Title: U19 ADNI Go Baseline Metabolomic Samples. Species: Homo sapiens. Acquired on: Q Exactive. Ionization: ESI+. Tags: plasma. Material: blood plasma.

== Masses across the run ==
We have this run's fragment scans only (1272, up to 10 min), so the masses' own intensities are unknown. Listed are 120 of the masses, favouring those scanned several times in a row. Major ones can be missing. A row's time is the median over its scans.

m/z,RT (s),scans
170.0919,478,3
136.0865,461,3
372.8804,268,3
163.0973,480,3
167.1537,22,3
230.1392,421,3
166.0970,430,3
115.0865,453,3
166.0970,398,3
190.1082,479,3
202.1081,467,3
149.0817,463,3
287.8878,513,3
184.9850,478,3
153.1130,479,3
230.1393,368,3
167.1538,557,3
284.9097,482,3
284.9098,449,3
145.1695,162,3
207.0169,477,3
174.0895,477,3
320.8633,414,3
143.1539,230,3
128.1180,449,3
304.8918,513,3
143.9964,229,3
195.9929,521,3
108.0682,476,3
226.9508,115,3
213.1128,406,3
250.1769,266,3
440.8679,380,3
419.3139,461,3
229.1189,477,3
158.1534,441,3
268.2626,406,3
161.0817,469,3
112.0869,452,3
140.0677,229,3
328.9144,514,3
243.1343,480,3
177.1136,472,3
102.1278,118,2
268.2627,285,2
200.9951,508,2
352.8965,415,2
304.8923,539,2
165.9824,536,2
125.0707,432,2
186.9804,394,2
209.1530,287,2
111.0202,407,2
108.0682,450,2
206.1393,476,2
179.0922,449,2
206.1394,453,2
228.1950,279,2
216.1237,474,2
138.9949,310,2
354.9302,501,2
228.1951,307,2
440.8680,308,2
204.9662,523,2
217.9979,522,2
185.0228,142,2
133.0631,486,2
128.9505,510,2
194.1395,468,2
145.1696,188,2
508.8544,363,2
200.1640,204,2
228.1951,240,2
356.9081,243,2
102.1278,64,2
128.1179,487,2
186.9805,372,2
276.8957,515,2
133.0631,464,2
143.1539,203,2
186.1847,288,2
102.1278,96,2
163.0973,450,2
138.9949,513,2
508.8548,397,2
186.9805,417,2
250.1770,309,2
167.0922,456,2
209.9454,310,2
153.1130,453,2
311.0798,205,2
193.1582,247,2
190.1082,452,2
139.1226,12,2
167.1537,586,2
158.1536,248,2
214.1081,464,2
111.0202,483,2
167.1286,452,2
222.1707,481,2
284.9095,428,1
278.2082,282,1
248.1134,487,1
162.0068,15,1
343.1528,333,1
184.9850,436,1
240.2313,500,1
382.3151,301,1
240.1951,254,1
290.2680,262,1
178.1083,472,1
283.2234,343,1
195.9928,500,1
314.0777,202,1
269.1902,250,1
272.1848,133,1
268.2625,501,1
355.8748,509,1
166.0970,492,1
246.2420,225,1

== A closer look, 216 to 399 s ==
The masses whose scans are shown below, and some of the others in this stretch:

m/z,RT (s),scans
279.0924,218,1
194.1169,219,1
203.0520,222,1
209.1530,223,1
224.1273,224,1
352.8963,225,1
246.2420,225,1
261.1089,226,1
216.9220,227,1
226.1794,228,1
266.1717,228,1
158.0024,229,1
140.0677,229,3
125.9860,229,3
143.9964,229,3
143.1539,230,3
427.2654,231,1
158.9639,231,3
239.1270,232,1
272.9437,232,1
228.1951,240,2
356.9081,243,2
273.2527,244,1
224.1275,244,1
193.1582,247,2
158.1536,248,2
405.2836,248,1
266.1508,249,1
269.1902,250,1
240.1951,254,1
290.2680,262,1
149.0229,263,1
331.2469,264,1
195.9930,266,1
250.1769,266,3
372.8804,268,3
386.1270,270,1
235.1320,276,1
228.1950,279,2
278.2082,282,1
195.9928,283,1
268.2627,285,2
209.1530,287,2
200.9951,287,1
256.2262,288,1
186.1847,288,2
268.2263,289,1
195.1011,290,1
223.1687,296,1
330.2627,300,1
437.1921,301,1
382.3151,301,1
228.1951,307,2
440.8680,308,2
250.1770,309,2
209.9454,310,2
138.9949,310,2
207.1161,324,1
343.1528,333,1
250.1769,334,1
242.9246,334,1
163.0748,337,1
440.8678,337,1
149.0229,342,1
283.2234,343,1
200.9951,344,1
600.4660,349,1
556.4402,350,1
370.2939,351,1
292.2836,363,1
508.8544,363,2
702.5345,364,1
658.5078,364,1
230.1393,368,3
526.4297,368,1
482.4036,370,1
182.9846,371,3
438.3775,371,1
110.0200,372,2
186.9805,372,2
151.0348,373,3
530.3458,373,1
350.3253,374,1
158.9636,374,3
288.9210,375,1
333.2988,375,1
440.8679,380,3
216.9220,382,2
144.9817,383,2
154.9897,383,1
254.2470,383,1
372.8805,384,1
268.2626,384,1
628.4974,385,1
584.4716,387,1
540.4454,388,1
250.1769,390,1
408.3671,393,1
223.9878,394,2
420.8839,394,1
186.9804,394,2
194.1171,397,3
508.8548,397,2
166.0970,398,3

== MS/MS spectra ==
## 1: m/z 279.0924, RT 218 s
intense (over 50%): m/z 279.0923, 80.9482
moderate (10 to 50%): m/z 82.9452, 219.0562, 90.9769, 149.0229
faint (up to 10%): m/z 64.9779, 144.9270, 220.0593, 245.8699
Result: Best ion formula, uncertain: C18H16OP+. This scan alone may not settle the call. Much of the strong signal is not assigned to this ion.

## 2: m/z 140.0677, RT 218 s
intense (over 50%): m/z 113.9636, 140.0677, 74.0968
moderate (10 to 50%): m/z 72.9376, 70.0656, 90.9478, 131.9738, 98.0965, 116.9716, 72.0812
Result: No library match. Formula: undetermined. Low-mass fragments fit 72.0812 C4H10N+, 70.0656 C4H8N+.

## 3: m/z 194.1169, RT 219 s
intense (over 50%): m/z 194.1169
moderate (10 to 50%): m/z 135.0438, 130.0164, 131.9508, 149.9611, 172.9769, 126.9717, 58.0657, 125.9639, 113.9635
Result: Ion formula C11H16NO2+; adduct and structure open. This scan alone may not settle the call.

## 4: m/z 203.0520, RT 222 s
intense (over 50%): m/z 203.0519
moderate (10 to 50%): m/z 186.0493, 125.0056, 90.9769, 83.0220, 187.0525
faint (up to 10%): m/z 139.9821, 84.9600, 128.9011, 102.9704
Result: [M+H]+ of C12H10OS, probably Diphenylsulfoxide, [O-][S+](c1ccccc1)c1ccccc1. Confidence 0.84. Likely class: Benzene and substituted derivatives.
Possible structures for C12H10OS [M+H]+ (probability):
Diphenylsulfoxide, [O-][S+](c1ccccc1)c1ccccc1: 84%
none of these: 16%
Annotated peaks:
125.0056 C6H5OS+ (piece *[S+]([O-])c1ccccc1)
186.0493 C12H10S+•
203.0519 C12H11OS+ precursor

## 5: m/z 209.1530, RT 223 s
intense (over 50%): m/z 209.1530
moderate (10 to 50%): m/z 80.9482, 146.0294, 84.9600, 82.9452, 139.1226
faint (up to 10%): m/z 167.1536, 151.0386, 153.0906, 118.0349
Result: Ion formula C13H21O2+; adduct and structure open. This scan alone may not settle the call. Much of the strong signal is not assigned to this ion.

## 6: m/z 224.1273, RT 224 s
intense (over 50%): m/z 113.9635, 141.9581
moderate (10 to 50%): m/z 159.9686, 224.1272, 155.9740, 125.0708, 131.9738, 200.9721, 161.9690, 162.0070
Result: Best ion formula, uncertain: C12H18NO3+. This spectrum alone may not be enough to confirm it. Much of the strong signal is not assigned to this ion.

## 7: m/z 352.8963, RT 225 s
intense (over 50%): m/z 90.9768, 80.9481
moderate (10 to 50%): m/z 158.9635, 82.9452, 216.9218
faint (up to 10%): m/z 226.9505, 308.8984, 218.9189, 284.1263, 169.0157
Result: Likely inorganic or metal-containing ion. Confidence 0.80.

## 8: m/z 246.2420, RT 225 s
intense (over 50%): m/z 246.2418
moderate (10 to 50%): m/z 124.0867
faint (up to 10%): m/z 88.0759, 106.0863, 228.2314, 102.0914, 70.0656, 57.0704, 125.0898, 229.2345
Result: Ion formula C14H32NO2+; adduct and structure open. Confidence 1.00. Likely class: Fatty Acyls.
Annotated peaks:
57.0704 C4H9+
228.2314 C14H30NO+ (loss of H2O)
246.2418 C14H32NO2+ precursor

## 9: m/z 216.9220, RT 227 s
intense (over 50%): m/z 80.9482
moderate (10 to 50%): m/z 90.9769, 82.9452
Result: Probably not a sample metabolite as such: salt cluster ion, C2O2ClF3Na3+. Confidence 0.97.

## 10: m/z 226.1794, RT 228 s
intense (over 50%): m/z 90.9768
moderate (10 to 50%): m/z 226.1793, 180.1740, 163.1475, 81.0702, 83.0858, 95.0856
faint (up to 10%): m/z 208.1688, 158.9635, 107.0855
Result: Best ion formula, uncertain: C13H24NO2+.

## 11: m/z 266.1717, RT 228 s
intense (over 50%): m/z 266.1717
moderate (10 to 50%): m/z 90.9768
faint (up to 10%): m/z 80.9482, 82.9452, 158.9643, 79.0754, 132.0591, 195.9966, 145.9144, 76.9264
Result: Ion formula C13H25NNaO3+; adduct and structure open. Another ion of the same compound would help confirm this.

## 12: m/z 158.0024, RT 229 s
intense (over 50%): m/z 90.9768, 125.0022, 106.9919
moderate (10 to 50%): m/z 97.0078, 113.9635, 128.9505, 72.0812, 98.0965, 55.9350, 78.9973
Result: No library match. Formula: undetermined.

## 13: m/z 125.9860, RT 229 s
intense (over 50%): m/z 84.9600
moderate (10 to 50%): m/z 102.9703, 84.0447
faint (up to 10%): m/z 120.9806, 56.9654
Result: Probably not a sample metabolite as such: calcium adduct ion, CaC3H4NO2+. Confidence 0.65.

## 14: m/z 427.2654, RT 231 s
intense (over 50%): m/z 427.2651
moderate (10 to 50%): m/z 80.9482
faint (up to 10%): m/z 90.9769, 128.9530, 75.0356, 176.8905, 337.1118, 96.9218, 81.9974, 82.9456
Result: Best ion formula, uncertain: C21H40NaO7+. Another ion of the same compound would help confirm this.

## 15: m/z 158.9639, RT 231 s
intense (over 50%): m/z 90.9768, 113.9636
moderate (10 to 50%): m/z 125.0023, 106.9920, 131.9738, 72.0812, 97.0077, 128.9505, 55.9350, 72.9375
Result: Likely salt cluster ion. This scan alone may not settle the call. Confidence 0.78.

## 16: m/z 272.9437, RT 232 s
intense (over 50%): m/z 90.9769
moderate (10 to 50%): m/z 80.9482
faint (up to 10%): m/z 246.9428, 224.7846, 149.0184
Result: Likely inorganic or metal-containing ion. Confidence 0.80.

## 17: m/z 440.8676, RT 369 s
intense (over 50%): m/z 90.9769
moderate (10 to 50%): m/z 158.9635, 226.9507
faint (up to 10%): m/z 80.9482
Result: Likely inorganic or metal-containing ion. Confidence 0.80.

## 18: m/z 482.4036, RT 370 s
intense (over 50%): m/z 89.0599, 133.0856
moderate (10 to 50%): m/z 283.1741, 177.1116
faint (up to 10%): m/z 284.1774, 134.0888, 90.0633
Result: Ion C25H56NO7+, likely [M+NH4]+ of C25H52O7; structure open. Confidence 0.88. Likely class: Organooxygen compounds.
Possible structures for C25H52O7 [M+NH4]+ (probability):
CCCCCCCCCCCCCOCCOCCOCCOCCOCCOCCO: 27%
CCCCCCCCCCCC(C)OCCOCCOCCOCCOCCOCCO (in silico): 8%
none of these: 65%
Annotated peaks:
283.1741 C12H27O7+

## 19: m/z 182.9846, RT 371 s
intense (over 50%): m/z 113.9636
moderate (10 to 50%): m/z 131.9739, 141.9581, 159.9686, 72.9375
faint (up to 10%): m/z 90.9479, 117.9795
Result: Likely inorganic or metal-containing ion. Confidence 0.80.

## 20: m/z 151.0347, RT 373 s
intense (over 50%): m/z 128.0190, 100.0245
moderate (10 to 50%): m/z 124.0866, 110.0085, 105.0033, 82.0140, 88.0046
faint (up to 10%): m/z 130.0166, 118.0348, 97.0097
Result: Probably not a sample metabolite as such: magnesium adduct ion, MgC5H7N2O2+. This scan alone may not settle the call. Confidence 0.80.

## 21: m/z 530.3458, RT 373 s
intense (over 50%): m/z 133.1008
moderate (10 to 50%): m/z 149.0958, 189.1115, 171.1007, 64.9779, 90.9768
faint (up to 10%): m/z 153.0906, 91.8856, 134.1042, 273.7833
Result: Ion C31H48NO6+, likely [M+NH4]+ of C31H44O6; structure open. Confidence 0.80. Likely class: Benzene and substituted derivatives. This scan alone may not settle the call.
Annotated peaks:
133.1008 C10H13+
149.0958 C10H13O+
153.0906 C9H13O2+
171.1007 C9H15O3+
189.1115 C9H17O4+

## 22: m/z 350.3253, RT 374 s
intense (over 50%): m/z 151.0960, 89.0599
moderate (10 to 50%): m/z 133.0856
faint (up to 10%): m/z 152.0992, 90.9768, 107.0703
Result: [M+NH4]+ of C19H40O4; a weak lead is 2-[2-(2-tridecoxyethoxy)ethoxy]ethanol, CCCCCCCCCCCCCOCCOCCOCCO or something close to it. Confidence 0.50. Likely class: Organooxygen compounds.
Annotated peaks:
107.0703 C4H11O3+
151.0960 C6H15O4+

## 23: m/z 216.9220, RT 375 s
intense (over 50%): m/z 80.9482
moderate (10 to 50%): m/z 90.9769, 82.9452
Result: Probably not a sample metabolite as such: salt cluster ion, C2O2ClF3Na3+. Confidence 0.97.

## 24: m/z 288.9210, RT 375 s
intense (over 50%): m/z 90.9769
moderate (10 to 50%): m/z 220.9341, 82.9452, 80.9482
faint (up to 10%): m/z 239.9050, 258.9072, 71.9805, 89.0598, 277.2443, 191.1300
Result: Likely inorganic or metal-containing ion. Confidence 0.80.

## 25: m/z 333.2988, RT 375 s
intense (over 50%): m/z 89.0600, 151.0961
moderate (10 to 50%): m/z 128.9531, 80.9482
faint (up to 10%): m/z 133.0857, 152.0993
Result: Comes out with scan 22, and the two masses fit one molecule, C19H40O4, as [M+NH4]+ there and [M+H]+ here. Going by this scan only: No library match. Formula candidates: C19H41O4+, score 0.55. If right, neutral C19H40O4, [M+H]+. Low-mass fragments fit 133.0857 C6H13O3+, 89.0600 C4H9O2+.

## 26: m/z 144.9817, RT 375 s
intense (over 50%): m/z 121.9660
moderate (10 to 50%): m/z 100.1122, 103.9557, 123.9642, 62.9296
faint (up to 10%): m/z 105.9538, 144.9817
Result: Likely inorganic or metal-containing ion. Confidence 0.80.

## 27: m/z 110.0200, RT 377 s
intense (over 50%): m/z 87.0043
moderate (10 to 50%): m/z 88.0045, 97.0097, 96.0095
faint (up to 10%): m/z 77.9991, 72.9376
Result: Likely inorganic or metal-containing ion. This scan alone may not settle the call. Confidence 0.89.

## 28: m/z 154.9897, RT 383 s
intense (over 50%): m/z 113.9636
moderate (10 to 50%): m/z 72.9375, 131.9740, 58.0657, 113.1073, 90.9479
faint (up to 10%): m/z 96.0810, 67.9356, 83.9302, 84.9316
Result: Likely inorganic or metal-containing ion. Confidence 0.80.

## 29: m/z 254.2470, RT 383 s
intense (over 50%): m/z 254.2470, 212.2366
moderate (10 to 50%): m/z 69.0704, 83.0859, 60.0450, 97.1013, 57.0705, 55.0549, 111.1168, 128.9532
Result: Ion C16H32NO+, likely [M+H]+ of C16H31NO; structure open. Confidence 0.78.
Annotated peaks:
55.0549 C4H7+
57.0705 C4H9+
60.0450 C2H6NO+
69.0704 C5H9+
83.0859 C6H11+
97.1013 C7H13+
111.1168 C8H15+
212.2366 C14H30N+ (loss of C2H2O)
254.2470 C16H32NO+ precursor

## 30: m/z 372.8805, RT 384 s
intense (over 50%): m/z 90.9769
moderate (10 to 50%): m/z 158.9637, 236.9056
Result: Likely inorganic or metal-containing ion. Confidence 0.80.

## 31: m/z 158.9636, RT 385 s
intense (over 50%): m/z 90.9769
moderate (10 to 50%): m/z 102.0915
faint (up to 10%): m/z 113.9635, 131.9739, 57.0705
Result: Likely salt cluster ion. This scan alone may not settle the call. Confidence 0.66.

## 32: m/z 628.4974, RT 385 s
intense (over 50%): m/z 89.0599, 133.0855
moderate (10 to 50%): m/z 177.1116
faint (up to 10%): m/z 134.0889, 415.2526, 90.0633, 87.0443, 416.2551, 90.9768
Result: [M+NH4]+ of C32H66O10; a weak lead is CCCCCCCCCCCCCCOCCOCCOCCOCCOCCOCCOCCOCCOCCO or something close to it. Confidence 0.64. Likely class: Organooxygen compounds.
Annotated peaks:
87.0443 C4H7O2+
89.0599 C4H9O2+
133.0855 C6H13O3+
177.1116 C8H17O4+
415.2526 C18H39O10+

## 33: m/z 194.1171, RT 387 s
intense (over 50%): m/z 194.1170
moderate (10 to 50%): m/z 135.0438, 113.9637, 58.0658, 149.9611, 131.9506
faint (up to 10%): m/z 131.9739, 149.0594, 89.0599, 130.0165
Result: Ion formula C11H16NO2+; adduct and structure open. This scan alone may not settle the call.

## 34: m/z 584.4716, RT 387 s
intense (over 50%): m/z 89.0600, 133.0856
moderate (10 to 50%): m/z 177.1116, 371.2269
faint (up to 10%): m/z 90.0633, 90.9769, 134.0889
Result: [M+NH4]+ of C30H62O9; a weak lead is CCCCCCCCCCCCCCOCCOCCOCCOCCOCCOCCOCCOCCO or something close to it. Confidence 0.59. Likely class: Organooxygen compounds.
Annotated peaks:
89.0600 C4H9O2+
133.0856 C6H13O3+
177.1116 C8H17O4+
371.2269 C16H35O9+

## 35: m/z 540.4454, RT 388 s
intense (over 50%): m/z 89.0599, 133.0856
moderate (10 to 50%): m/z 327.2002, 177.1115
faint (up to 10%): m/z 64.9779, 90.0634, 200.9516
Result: [M+NH4]+ of C28H58O8; a weak lead is CCCCCCCCCCCCCCOCCOCCOCCOCCOCCOCCOCCO or something close to it. Confidence 0.60.
Annotated peaks:
327.2002 C14H31O8+

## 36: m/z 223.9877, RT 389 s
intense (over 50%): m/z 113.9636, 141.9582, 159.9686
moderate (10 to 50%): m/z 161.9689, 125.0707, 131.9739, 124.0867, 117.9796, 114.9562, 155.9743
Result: Likely inorganic or metal-containing ion. Confidence 0.80.

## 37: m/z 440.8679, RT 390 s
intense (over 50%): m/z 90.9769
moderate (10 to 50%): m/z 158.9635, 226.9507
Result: Likely inorganic or metal-containing ion. Confidence 0.80.

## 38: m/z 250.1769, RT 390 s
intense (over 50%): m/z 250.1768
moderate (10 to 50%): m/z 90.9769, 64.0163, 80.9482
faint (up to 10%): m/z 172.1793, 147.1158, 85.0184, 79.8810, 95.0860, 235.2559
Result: Best ion formula, uncertain: C13H25NNaO2+. Another ion of the same compound would help confirm this.

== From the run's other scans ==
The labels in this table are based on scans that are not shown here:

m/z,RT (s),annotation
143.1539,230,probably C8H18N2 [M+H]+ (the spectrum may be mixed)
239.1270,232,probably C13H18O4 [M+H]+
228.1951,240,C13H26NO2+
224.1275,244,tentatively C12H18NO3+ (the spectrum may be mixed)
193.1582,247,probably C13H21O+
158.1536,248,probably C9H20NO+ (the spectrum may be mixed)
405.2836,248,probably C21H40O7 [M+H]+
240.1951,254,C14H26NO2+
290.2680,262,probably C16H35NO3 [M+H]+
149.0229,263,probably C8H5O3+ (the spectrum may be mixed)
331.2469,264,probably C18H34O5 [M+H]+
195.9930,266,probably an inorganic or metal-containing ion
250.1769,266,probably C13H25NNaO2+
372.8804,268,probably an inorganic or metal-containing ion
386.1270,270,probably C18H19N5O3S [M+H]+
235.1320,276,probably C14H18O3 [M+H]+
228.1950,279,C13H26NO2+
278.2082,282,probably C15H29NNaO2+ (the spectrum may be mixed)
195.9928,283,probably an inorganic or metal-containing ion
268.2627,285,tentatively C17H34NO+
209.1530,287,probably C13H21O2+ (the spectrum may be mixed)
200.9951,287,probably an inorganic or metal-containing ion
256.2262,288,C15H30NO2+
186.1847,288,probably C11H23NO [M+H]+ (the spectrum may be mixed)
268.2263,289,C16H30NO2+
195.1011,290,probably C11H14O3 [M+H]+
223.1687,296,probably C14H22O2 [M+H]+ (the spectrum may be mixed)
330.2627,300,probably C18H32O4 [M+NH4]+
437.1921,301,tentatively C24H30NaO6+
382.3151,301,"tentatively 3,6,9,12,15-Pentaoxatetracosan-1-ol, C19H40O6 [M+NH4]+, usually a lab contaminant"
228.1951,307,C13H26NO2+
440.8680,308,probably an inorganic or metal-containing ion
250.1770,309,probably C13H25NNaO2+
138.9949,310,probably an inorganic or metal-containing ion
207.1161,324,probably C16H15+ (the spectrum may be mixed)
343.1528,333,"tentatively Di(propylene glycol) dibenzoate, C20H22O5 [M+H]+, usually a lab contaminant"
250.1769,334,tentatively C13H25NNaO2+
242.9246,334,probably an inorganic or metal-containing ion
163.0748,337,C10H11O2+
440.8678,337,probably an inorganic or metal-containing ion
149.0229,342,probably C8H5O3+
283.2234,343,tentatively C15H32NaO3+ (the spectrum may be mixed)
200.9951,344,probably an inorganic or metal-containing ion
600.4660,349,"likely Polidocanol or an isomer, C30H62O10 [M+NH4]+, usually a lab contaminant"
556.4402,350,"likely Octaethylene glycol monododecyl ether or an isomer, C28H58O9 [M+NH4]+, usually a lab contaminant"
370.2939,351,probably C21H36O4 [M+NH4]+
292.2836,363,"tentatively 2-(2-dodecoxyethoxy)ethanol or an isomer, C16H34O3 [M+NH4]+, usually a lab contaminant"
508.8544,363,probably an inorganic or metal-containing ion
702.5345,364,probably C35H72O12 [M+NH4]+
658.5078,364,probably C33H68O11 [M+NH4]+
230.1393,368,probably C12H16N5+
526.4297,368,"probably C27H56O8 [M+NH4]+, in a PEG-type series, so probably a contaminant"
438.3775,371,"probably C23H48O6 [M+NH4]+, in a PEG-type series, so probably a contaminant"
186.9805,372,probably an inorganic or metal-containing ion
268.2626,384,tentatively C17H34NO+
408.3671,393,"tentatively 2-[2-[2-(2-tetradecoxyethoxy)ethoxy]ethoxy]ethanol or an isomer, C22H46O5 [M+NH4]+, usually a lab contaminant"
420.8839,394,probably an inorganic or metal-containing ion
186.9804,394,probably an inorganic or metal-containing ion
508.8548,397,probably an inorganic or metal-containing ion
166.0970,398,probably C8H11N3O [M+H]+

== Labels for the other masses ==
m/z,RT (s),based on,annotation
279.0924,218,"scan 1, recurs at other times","tentatively C18H16OP+ (the spectrum may be mixed) (perhaps background, or a peak's tail)"
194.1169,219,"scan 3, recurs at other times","probably C11H16NO2+ (perhaps background, or a peak's tail)"
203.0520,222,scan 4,"likely Diphenylsulfoxide, C12H10OS [M+H]+, usually a lab contaminant"
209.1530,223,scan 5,probably C13H21O2+ (the spectrum may be mixed)
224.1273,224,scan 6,tentatively C12H18NO3+ (the spectrum may be mixed)
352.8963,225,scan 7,probably an inorganic or metal-containing ion
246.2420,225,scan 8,C14H32NO2+
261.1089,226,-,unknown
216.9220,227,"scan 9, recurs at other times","probably a salt cluster ion (perhaps background, or a peak's tail)"
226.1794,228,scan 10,tentatively C13H24NO2+
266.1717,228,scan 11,probably C13H25NNaO3+
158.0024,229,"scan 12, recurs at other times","unknown (perhaps background, or a peak's tail)"
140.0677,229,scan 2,unknown
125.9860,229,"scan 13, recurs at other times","probably a calcium adduct ion (perhaps background, or a peak's tail)"
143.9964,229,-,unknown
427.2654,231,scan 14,tentatively C21H40NaO7+
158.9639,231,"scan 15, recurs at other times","probably a salt cluster ion (perhaps background, or a peak's tail)"
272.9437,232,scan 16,probably an inorganic or metal-containing ion
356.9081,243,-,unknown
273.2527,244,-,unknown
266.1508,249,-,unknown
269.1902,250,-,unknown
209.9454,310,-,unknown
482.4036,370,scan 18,"probably C25H52O7 [M+NH4]+, in a PEG-type series, so probably a contaminant"
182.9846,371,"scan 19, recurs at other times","probably an inorganic or metal-containing ion (perhaps background, or a peak's tail)"
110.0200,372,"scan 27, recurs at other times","probably an inorganic or metal-containing ion (perhaps background, or a peak's tail)"
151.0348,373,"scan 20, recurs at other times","probably a magnesium adduct ion (perhaps background, or a peak's tail)"
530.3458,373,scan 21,probably C31H44O6 [M+NH4]+
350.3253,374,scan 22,"tentatively 2-[2-(2-tridecoxyethoxy)ethoxy]ethanol or an isomer, C19H40O4 [M+NH4]+, usually a lab contaminant"
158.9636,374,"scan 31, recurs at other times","probably a salt cluster ion (perhaps background, or a peak's tail)"
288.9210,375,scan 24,probably an inorganic or metal-containing ion
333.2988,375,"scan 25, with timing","probably [M+H]+ of the molecule that gives 350.3253 (tentatively 2-[2-(2-tridecoxyethoxy)ethoxy]ethanol or an isomer), usually a lab contaminant"
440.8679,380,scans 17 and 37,probably an inorganic or metal-containing ion
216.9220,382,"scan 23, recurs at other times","probably a salt cluster ion (perhaps background, or a peak's tail)"
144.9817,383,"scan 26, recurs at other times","probably an inorganic or metal-containing ion (perhaps background, or a peak's tail)"
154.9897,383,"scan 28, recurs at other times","probably an inorganic or metal-containing ion (perhaps background, or a peak's tail)"
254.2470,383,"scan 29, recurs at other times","probably C16H31NO [M+H]+ (perhaps background, or a peak's tail)"
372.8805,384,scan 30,probably an inorganic or metal-containing ion
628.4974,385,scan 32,"tentatively CCCCCCCCCCCCCCOCCOCCOCCOCCOCCOCCOCCOCCOCCO or an isomer, C32H66O10 [M+NH4]+, usually a lab contaminant"
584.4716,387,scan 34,"tentatively CCCCCCCCCCCCCCOCCOCCOCCOCCOCCOCCOCCOCCO or an isomer, C30H62O9 [M+NH4]+, usually a lab contaminant"
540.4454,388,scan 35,"tentatively CCCCCCCCCCCCCCOCCOCCOCCOCCOCCOCCOCCO or an isomer, C28H58O8 [M+NH4]+, usually a lab contaminant"
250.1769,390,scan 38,tentatively C13H25NNaO2+
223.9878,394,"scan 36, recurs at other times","probably an inorganic or metal-containing ion (perhaps background, or a peak's tail)"
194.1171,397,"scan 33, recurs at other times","probably C11H16NO2+ (perhaps background, or a peak's tail)"

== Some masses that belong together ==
- At 374 s, 2 masses probably come from one molecule, tentatively 2-[2-(2-tridecoxyethoxy)ethoxy]ethanol or an isomer (C19H40O4), usually a lab contaminant: 350.3253 [M+NH4]+ and 333.2988 [M+H]+.